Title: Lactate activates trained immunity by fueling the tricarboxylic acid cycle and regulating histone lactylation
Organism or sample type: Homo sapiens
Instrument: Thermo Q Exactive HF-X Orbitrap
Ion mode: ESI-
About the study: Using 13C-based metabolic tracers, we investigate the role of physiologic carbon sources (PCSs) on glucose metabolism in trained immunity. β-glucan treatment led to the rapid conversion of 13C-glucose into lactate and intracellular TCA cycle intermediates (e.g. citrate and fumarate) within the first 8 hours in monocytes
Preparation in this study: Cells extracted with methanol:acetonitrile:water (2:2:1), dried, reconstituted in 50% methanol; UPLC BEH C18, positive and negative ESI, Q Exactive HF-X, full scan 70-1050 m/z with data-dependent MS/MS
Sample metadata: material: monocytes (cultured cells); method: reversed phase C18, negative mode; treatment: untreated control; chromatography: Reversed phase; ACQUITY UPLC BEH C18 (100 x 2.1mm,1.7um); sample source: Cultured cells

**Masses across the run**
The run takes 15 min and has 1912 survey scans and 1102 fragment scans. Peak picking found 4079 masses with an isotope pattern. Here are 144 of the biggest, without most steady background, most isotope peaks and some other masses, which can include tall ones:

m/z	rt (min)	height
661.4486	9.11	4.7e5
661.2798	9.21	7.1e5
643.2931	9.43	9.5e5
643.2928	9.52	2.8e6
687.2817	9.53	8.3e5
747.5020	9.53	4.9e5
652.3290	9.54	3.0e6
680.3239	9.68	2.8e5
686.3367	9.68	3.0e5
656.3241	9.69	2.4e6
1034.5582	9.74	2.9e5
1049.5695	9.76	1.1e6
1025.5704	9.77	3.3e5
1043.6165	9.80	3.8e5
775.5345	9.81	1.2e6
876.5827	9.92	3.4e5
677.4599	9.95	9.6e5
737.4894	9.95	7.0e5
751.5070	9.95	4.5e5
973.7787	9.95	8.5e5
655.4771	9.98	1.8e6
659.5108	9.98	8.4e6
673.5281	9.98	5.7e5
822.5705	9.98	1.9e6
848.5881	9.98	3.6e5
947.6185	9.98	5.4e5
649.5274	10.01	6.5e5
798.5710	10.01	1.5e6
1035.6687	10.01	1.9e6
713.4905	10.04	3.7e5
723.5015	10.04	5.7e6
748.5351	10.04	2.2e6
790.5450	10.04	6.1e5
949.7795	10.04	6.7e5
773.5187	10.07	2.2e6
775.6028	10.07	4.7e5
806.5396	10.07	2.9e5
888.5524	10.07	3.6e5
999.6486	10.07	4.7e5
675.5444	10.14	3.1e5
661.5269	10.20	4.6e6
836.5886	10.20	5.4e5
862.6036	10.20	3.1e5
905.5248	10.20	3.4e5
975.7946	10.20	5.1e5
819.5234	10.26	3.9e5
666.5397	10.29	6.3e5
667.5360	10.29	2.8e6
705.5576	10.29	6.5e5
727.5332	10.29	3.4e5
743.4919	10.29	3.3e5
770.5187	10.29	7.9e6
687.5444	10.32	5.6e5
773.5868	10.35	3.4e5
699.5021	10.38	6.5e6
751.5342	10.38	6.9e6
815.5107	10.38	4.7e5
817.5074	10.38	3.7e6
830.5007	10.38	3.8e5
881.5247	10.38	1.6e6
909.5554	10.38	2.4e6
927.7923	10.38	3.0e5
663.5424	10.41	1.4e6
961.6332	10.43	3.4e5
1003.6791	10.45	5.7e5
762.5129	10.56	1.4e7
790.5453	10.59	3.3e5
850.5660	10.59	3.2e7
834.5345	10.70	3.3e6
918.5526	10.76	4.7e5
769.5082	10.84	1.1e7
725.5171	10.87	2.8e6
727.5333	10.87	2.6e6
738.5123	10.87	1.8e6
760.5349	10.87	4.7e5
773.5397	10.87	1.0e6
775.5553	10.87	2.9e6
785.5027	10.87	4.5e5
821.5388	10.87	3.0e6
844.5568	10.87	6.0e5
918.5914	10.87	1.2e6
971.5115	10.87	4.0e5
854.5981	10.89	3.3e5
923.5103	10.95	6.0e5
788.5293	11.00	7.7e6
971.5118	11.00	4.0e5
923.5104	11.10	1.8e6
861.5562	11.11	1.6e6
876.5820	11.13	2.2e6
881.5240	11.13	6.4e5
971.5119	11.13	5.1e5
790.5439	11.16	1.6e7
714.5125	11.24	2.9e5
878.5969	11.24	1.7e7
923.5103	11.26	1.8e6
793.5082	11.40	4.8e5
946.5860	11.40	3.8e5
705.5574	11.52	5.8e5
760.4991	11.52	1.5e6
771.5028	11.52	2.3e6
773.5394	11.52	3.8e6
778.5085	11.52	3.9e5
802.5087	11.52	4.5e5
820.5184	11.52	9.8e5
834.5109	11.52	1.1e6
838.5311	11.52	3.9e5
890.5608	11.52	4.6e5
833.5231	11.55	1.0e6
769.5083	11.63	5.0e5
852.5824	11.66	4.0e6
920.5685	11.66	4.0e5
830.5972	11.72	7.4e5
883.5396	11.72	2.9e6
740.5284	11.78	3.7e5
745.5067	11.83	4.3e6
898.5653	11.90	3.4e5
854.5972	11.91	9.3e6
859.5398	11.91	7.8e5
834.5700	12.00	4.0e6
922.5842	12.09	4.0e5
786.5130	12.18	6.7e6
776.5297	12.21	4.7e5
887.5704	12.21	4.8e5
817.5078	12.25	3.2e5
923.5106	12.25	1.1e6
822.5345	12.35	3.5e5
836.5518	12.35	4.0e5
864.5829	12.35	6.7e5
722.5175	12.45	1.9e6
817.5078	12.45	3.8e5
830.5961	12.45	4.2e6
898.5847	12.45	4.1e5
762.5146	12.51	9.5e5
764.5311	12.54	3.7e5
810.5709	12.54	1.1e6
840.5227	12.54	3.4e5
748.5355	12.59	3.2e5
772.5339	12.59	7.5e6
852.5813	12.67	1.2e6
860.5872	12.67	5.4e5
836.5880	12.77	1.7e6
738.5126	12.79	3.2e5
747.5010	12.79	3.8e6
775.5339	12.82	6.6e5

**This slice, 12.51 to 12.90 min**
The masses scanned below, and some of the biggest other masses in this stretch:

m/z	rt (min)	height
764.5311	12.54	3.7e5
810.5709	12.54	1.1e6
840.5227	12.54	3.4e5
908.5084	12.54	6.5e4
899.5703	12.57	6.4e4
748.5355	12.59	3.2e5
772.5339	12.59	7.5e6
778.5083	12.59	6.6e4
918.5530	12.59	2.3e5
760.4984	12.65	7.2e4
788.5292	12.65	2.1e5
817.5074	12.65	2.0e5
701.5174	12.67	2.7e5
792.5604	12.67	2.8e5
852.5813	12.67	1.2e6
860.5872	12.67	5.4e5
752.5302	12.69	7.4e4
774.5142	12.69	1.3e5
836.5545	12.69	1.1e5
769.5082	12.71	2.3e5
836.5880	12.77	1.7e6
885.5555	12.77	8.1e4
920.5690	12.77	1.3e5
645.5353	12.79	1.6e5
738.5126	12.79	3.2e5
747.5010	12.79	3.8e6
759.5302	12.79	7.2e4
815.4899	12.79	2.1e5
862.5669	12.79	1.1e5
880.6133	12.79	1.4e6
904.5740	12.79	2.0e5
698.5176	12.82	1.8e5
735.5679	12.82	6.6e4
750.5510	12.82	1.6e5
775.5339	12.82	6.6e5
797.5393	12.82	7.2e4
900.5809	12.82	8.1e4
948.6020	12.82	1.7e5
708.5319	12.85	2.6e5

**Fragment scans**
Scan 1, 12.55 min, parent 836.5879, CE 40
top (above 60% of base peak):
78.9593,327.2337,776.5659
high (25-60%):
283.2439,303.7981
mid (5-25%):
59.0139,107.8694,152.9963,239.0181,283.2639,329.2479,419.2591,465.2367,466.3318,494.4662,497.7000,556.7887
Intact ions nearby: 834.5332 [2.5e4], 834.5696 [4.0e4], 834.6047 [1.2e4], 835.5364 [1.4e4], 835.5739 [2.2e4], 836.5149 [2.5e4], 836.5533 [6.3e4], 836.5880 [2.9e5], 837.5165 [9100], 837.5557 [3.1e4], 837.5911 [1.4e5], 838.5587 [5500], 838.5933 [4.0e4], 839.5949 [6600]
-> Composition C47H83NO9P-; not identified further. Estimated probability 0.99.
Peaks: 59.0139: C2H3O2-; 78.9593: O3P-; 152.9963: C3H6O5P-; 283.2439: C21H31-; 283.2639: C18H35O2-; 327.2337: C22H31O2-; 329.2479: C22H33O2-

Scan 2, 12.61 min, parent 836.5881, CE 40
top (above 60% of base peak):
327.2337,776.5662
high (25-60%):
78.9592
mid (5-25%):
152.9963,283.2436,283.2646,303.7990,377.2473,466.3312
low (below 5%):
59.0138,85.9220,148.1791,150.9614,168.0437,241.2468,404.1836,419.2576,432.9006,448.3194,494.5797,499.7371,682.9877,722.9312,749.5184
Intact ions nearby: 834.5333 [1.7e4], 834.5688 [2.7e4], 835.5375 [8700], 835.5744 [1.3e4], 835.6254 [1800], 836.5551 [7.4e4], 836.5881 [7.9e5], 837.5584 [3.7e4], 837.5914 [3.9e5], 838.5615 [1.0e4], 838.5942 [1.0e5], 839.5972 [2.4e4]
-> Composition C47H83NO9P-; not identified further. Estimated probability 0.99.
Peaks: 59.0138: C2H3O2-; 78.9592: O3P-; 152.9963: C3H6O5P-; 168.0437: C4H11NO4P-; 283.2436: C21H31-; 283.2646: C18H35O2-; 327.2337: C22H31O2-; 377.2473: C19H38O5P-; 419.2576: C21H40O6P-; 448.3194: C23H47NO5P-

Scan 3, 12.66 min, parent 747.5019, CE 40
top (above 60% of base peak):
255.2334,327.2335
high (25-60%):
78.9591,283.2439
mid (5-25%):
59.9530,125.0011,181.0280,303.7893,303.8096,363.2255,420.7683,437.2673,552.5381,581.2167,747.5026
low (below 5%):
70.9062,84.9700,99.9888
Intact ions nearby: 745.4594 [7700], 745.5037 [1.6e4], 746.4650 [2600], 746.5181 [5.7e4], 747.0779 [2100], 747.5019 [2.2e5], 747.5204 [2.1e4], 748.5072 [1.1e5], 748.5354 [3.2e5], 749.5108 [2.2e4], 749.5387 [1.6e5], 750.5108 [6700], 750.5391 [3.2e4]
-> Likely formula C43H73O8P ([M-H]-, ion C43H72O8P-). Estimated probability 0.95.
Peaks: 78.9591: O3P-; 125.0011: C2H6O4P-; 181.0280: C5H10O5P-; 255.2334: C16H31O2-; 283.2439: C21H31-; 327.2335: C22H31O2-; 437.2673: C21H42O7P-; 747.5026: precursor

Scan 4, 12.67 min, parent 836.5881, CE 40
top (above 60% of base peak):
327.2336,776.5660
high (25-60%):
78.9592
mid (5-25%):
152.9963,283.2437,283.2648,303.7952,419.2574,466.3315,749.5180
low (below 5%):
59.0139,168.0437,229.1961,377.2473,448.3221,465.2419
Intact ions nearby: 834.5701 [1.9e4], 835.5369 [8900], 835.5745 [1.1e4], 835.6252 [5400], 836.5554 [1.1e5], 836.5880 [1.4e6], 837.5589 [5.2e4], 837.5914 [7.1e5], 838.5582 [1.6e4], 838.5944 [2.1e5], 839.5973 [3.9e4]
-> Composition C47H83NO9P-; not identified further. Estimated probability 0.99. Likely class: Glycerophospholipids.
Peaks: 59.0139: C2H3O2-; 78.9592: O3P-; 152.9963: C3H6O5P-; 168.0437: C4H11NO4P-; 283.2437: C21H31-; 283.2648: C18H35O2-; 327.2336: C22H31O2-; 419.2574: C21H40O6P-

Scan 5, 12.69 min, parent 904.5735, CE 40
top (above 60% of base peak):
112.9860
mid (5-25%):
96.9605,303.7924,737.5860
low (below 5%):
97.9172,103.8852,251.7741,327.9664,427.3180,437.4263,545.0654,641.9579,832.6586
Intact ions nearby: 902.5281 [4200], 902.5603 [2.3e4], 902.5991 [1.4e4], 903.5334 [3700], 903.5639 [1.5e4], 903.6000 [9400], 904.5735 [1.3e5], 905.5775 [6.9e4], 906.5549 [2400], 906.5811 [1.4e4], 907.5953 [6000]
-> Composition C48H84NNaO11P-; not identified further. This ion alone may not settle the call. Estimated probability 0.97.
Peaks: 112.9860: C2H2NaO4-

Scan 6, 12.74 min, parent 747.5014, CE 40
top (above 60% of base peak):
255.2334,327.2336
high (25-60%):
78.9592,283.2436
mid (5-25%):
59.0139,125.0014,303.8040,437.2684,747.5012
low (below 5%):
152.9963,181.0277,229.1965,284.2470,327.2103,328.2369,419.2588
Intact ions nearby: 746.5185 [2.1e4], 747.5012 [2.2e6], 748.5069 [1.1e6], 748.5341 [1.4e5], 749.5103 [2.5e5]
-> Composition C43H72O8P-; not identified further. Estimated probability 0.97.
Peaks: 59.0139: C2H3O2-; 78.9592: O3P-; 125.0014: C2H6O4P-; 181.0277: C5H10O5P-; 229.1965: C17H25-; 255.2334: C16H31O2-; 283.2436: C21H31-; 327.2336: C22H31O2-; 747.5012: precursor

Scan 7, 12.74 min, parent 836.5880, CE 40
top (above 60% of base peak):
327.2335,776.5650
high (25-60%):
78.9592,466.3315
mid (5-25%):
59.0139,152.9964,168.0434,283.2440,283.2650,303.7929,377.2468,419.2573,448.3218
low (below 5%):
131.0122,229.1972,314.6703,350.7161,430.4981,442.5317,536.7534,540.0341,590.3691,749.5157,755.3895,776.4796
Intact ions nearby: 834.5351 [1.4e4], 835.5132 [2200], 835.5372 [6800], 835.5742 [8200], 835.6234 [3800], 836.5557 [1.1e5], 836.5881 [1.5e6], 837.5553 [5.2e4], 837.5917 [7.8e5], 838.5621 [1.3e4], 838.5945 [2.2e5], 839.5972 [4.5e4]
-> [M+HCOO]- of PC O-38:6, C46H82NO7P. Estimated probability 0.93.
Peaks: 59.0139: C2H3O2-; 78.9592: O3P-; 152.9964: C3H6O5P-; 168.0434: C4H11NO4P-; 229.1972: C17H25-; 283.2440: C21H31-; 283.2650: C18H35O2-; 327.2335: C22H31O2-; 377.2468: C19H38O5P-; 419.2573: C21H40O6P-; 776.5650: C45H79NO7P- (C2H4O2 lost)

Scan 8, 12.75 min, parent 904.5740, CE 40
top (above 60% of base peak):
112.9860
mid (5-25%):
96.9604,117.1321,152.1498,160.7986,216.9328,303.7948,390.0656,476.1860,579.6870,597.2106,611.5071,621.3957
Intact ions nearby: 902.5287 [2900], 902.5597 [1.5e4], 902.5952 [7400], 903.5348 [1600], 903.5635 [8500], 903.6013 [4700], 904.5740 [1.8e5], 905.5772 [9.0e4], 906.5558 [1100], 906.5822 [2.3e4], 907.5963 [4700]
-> Elutes with scan 7, and together they fit one molecule, C46H82NO7P, as [M+HCOO]- there and [M+HCOO+HCOONa]- here. So this ion is probably C48H84NNaO11P-.
Peaks: 112.9860: C2H2NaO4-; 611.5071: C40H67O4-; 621.3957: C35H58O7P-

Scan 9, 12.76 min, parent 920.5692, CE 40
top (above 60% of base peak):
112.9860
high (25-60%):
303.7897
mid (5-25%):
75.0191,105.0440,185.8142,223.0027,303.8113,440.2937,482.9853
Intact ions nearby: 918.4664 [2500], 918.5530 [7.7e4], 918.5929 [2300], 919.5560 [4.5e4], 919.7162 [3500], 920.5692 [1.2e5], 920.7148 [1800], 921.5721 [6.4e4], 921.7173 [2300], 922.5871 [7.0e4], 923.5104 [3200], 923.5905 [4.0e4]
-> Composition C48H84NNaO12P-; not identified further. This ion alone may not settle the call. Estimated probability 0.97.
Peaks: 112.9860: C2H2NaO4-

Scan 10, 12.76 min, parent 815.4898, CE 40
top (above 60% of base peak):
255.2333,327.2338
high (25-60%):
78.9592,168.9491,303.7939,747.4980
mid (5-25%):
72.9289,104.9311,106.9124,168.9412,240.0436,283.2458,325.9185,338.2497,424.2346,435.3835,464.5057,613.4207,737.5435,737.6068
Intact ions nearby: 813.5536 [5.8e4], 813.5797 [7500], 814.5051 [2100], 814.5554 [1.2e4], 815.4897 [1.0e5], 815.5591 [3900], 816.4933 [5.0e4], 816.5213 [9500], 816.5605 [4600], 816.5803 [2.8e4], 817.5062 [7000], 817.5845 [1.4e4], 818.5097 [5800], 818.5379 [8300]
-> Appears at about the same time as scan 3, and together they fit one molecule, C43H73O8P, as [M-H]- there and [M-H+HCOONa]- here. [M-H+HCOONa]- of C43H73O8P; a weak lead is CCC=CCC=CCC=CCC=CCC=CCCCCCC(=O)OC(COC(=O)CCCCCCCC=CCCCCCC)COP(=O)(O)OCC or something close to it. This ion alone may not settle the call. Estimated probability 0.52.
Peaks: 78.9592: O3P-; 240.0436: C14H8O4-•; 255.2333: C16H31O2-; 327.2338: C22H31O2-

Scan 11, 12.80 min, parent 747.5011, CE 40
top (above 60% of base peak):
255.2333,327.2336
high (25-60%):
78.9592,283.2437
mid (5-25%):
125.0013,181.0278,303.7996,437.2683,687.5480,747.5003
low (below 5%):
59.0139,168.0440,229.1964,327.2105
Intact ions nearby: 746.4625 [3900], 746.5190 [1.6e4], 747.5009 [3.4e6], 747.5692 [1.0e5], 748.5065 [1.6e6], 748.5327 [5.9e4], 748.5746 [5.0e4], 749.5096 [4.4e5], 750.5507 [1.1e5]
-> Elutes with scan 10, and together they fit one molecule, C43H73O8P, as [M-H+HCOONa]- there and [M-H]- here. The ion is then C43H72O8P-.
Peaks: 59.0139: C2H3O2-; 78.9592: O3P-; 125.0013: C2H6O4P-; 181.0278: C5H10O5P-; 255.2333: C16H31O2-; 283.2437: C21H31-; 327.2336: C22H31O2-; 747.5003: precursor

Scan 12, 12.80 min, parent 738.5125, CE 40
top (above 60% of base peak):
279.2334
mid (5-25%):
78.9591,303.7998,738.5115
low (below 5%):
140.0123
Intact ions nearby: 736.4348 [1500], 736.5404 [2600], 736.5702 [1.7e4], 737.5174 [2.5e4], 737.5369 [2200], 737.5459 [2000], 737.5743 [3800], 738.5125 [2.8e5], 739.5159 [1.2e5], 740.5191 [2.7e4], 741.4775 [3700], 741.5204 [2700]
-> Level 3: PE 18:2_18:2 | C41H74NO8P | [M-H]-. Double-bond positions are not determined.
Peaks: 78.9591: O3P-; 279.2334: C18H31O2-; 738.5115: precursor

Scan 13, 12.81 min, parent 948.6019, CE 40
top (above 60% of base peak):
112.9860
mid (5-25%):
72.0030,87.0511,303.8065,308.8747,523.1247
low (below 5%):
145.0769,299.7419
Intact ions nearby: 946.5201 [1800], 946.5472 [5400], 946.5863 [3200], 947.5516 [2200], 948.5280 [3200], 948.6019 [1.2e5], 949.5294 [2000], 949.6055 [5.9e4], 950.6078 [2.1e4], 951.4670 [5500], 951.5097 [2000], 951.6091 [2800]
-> Ion formula probably C50H88NNaO12P-. This ion alone may not settle the call. Estimated probability 0.89.
Peaks: 112.9860: C2H2NaO4-

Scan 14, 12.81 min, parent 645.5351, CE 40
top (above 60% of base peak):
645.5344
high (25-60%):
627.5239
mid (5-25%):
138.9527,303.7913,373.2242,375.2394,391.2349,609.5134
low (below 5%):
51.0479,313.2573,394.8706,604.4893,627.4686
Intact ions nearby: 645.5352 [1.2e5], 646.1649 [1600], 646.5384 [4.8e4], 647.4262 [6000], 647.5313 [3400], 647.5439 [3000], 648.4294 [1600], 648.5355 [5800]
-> Reads as inorganic or metal-containing ion. Estimated probability 0.80.

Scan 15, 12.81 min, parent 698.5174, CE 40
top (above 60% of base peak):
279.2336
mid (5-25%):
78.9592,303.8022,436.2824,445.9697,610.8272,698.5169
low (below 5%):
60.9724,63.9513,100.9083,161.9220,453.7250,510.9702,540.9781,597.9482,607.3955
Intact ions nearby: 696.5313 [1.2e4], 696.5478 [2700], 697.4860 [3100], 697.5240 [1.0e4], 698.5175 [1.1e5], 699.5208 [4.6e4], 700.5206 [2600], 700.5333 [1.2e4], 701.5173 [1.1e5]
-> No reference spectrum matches. Candidate ion formulas, none certain: C39H73NO7P-, score 0.67. The first would be C39H74NO7P as [M-H]-. Under C39H73NO7P-: fragment formulas: 436.2824 C21H43NO6P-, 279.2336 C18H31O2-, 78.9592 O3P-.

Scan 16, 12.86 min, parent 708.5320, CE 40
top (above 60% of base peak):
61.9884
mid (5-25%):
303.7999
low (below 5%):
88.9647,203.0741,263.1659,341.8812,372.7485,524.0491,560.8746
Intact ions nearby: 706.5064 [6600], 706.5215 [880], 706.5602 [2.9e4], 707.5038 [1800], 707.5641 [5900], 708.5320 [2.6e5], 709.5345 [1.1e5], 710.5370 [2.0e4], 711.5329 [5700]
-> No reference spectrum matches. Candidate ion formulas, none certain: C37H74NO11-, score 0.74.

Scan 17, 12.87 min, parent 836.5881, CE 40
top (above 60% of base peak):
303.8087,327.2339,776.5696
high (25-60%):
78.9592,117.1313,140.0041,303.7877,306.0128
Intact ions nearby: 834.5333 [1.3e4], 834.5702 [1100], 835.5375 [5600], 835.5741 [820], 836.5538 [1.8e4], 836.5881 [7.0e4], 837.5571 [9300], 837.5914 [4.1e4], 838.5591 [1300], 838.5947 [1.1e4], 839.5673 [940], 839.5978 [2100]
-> Composition C47H83NO9P-; not identified further. A better scan would help confirm this.

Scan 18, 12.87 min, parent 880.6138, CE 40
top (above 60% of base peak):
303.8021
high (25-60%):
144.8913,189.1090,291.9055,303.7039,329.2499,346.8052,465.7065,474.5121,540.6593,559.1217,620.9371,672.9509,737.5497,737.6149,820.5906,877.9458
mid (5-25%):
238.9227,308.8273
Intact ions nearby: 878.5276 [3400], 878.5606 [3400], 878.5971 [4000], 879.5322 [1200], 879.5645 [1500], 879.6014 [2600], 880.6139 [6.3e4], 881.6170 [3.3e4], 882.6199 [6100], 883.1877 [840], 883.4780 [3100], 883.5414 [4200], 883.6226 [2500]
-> Composition C49H87NO10P-; not identified further. Some main peaks are unassigned, so the spectrum may be mixed.

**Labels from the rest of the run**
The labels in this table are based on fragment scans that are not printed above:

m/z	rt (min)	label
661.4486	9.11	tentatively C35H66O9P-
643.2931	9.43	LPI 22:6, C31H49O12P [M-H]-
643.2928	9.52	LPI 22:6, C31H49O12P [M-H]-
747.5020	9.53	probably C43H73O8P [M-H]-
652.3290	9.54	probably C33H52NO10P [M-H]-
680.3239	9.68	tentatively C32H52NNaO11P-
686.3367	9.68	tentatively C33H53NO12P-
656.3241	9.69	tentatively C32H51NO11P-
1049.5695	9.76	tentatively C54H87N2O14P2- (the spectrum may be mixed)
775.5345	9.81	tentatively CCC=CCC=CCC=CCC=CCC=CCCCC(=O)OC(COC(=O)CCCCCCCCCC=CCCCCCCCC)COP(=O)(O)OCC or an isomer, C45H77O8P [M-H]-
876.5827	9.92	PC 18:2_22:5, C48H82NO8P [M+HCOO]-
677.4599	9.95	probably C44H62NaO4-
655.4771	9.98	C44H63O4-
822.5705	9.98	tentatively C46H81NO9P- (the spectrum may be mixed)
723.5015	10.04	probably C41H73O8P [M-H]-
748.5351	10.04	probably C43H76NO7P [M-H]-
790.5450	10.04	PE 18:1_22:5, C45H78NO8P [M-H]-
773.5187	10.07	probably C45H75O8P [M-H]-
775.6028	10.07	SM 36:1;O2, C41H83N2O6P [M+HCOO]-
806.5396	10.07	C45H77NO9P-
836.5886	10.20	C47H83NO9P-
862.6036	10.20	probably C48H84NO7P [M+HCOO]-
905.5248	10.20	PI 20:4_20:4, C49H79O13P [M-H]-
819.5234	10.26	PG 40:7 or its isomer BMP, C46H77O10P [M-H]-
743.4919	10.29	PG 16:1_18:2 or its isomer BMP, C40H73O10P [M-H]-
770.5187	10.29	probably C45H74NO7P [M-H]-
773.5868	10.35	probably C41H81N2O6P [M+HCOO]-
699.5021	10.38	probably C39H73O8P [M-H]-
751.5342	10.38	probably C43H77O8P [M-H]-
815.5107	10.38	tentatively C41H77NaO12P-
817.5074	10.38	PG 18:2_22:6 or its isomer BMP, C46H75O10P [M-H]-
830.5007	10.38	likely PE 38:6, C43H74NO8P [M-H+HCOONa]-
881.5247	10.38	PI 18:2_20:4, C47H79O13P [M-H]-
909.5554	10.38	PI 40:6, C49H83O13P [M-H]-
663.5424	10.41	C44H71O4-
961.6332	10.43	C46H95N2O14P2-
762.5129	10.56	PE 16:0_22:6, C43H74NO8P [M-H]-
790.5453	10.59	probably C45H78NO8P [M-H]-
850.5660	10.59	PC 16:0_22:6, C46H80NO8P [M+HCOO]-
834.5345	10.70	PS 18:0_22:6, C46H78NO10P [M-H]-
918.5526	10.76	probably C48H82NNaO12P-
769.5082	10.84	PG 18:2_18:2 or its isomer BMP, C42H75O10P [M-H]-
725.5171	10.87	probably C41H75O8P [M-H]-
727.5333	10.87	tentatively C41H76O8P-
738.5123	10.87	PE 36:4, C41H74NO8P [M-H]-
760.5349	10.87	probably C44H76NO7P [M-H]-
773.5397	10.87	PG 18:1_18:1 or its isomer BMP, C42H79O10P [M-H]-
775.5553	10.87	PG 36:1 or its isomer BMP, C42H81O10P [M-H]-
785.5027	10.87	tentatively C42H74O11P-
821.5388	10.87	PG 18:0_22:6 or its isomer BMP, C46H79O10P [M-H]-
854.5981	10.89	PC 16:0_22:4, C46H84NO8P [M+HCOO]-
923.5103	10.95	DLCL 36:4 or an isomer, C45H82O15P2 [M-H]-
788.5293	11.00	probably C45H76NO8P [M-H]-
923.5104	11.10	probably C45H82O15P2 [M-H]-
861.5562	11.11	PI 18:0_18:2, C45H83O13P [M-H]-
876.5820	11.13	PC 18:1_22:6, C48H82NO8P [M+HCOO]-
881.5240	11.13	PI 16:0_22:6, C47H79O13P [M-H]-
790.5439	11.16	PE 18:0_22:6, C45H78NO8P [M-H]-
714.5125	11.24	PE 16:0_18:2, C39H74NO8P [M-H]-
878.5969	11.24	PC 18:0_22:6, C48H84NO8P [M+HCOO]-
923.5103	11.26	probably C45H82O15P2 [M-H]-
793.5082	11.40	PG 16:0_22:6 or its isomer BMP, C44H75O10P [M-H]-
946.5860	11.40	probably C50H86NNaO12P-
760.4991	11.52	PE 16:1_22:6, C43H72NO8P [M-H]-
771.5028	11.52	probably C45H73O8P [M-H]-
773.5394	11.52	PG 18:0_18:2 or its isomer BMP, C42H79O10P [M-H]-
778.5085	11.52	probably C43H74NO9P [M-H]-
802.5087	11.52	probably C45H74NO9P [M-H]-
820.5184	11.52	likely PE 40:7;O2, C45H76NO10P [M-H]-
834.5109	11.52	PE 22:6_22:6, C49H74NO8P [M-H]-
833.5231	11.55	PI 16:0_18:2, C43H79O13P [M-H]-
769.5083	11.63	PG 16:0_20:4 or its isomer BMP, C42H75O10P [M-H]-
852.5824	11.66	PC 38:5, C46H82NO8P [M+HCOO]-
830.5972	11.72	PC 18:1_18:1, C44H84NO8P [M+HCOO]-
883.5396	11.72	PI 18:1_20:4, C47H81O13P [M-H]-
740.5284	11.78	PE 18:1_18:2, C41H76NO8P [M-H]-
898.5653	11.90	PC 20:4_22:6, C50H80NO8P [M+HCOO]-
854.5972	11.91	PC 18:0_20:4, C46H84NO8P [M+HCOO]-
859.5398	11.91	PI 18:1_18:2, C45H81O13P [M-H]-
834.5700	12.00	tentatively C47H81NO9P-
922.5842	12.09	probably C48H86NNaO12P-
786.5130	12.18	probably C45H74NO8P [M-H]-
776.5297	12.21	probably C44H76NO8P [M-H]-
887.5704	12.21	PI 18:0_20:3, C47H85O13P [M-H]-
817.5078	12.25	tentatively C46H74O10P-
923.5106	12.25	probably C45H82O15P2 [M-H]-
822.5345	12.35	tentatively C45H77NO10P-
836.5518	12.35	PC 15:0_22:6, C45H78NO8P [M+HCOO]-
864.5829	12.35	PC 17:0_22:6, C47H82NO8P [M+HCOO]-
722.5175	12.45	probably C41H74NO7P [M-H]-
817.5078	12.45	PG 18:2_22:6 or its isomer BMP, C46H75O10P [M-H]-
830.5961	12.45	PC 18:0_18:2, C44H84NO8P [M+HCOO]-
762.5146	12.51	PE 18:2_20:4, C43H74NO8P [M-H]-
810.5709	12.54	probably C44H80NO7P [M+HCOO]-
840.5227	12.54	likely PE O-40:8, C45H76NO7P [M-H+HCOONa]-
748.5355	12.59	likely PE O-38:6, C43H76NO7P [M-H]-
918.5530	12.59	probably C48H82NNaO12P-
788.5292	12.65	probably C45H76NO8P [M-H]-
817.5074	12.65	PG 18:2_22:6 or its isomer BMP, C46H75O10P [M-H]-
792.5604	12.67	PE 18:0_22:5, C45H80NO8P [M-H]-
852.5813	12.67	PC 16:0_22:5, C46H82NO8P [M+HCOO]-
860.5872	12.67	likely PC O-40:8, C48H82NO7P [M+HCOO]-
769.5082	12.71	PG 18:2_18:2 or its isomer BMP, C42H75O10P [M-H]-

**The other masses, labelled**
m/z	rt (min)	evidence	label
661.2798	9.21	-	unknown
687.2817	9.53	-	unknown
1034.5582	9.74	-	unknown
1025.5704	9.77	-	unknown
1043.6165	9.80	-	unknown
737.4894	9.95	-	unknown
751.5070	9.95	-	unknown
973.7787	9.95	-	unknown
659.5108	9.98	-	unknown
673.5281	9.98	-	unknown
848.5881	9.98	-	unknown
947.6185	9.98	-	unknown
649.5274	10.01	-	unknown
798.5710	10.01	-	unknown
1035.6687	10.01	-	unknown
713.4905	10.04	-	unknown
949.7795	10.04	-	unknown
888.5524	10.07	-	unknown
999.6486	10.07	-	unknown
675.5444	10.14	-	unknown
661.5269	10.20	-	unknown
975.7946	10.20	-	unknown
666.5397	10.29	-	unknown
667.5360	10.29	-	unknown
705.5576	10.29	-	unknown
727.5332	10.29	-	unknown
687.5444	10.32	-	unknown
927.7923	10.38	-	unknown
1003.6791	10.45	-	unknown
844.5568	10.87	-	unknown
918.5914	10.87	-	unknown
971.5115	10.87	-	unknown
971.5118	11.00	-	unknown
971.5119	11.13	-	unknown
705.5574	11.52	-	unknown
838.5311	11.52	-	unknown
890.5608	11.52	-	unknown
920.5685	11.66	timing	probably [M+HCOO+HCOONa]- of the molecule that gives 852.5824 (PC 38:5)
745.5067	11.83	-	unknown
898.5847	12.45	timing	probably [M+HCOO+HCOONa]- of the molecule that gives 830.5961 (PC 18:0_18:2)
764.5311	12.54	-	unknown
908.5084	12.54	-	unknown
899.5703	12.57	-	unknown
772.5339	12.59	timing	probably [M-H]- of the molecule that gives 840.5227 (likely PE O-40:8)
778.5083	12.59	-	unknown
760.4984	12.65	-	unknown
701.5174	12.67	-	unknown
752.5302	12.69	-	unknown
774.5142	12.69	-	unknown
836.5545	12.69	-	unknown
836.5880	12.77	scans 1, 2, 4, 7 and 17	PC O-38:6, C46H82NO7P [M+HCOO]-
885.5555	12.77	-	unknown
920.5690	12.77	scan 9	probably C48H84NNaO12P-
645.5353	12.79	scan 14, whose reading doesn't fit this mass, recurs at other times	unknown (perhaps background, or a peak's tail)
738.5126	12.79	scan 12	PE 18:2_18:2, C41H74NO8P [M-H]-
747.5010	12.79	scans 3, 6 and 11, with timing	probably [M-H]- of the molecule that gives 815.4899 (C43H73O8P)
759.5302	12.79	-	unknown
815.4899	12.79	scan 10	tentatively CCC=CCC=CCC=CCC=CCC=CCCCCCC(=O)OC(COC(=O)CCCCCCCC=CCCCCCC)COP(=O)(O)OCC or an isomer, C43H73O8P [M-H+HCOONa]-
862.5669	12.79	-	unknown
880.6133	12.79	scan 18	probably C49H87NO10P- (the spectrum may be mixed)
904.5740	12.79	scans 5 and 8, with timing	probably [M+HCOO+HCOONa]- of the molecule that gives 836.5880 (PC O-38:6)
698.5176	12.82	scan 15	unknown
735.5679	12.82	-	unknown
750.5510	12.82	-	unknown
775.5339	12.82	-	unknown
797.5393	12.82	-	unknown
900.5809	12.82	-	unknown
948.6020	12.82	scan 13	tentatively C50H88NNaO12P-
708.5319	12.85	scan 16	unknown

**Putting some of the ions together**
- At 11.66 min, 2 masses probably come from one molecule, PC 38:5 (C46H82NO8P): 852.5824 [M+HCOO]- and 920.5685 [M+HCOO+HCOONa]-.
- At 12.45 min, 2 masses probably come from one molecule, PC 18:0_18:2 (C44H84NO8P): 830.5961 [M+HCOO]- and 898.5847 [M+HCOO+HCOONa]-.
- At 12.54 min, 2 masses probably come from one molecule, likely PE O-40:8 (C45H76NO7P): 840.5227 [M-H+HCOONa]- and 772.5339 [M-H]-.
- At 12.77 min, 2 masses probably come from one molecule, PC O-38:6 (C46H82NO7P): 836.5880 [M+HCOO]- and 904.5740 [M+HCOO+HCOONa]-.
- At 12.79 min, 2 masses probably come from one molecule, tentatively CCC=CCC=CCC=CCC=CCC=CCCCCCC(=O)OC(COC(=O)CCCCCCCC=CCCCCCC)COP(=O)(O)OCC or an isomer (C43H73O8P): 815.4899 [M-H+HCOONa]- and 747.5010 [M-H]-.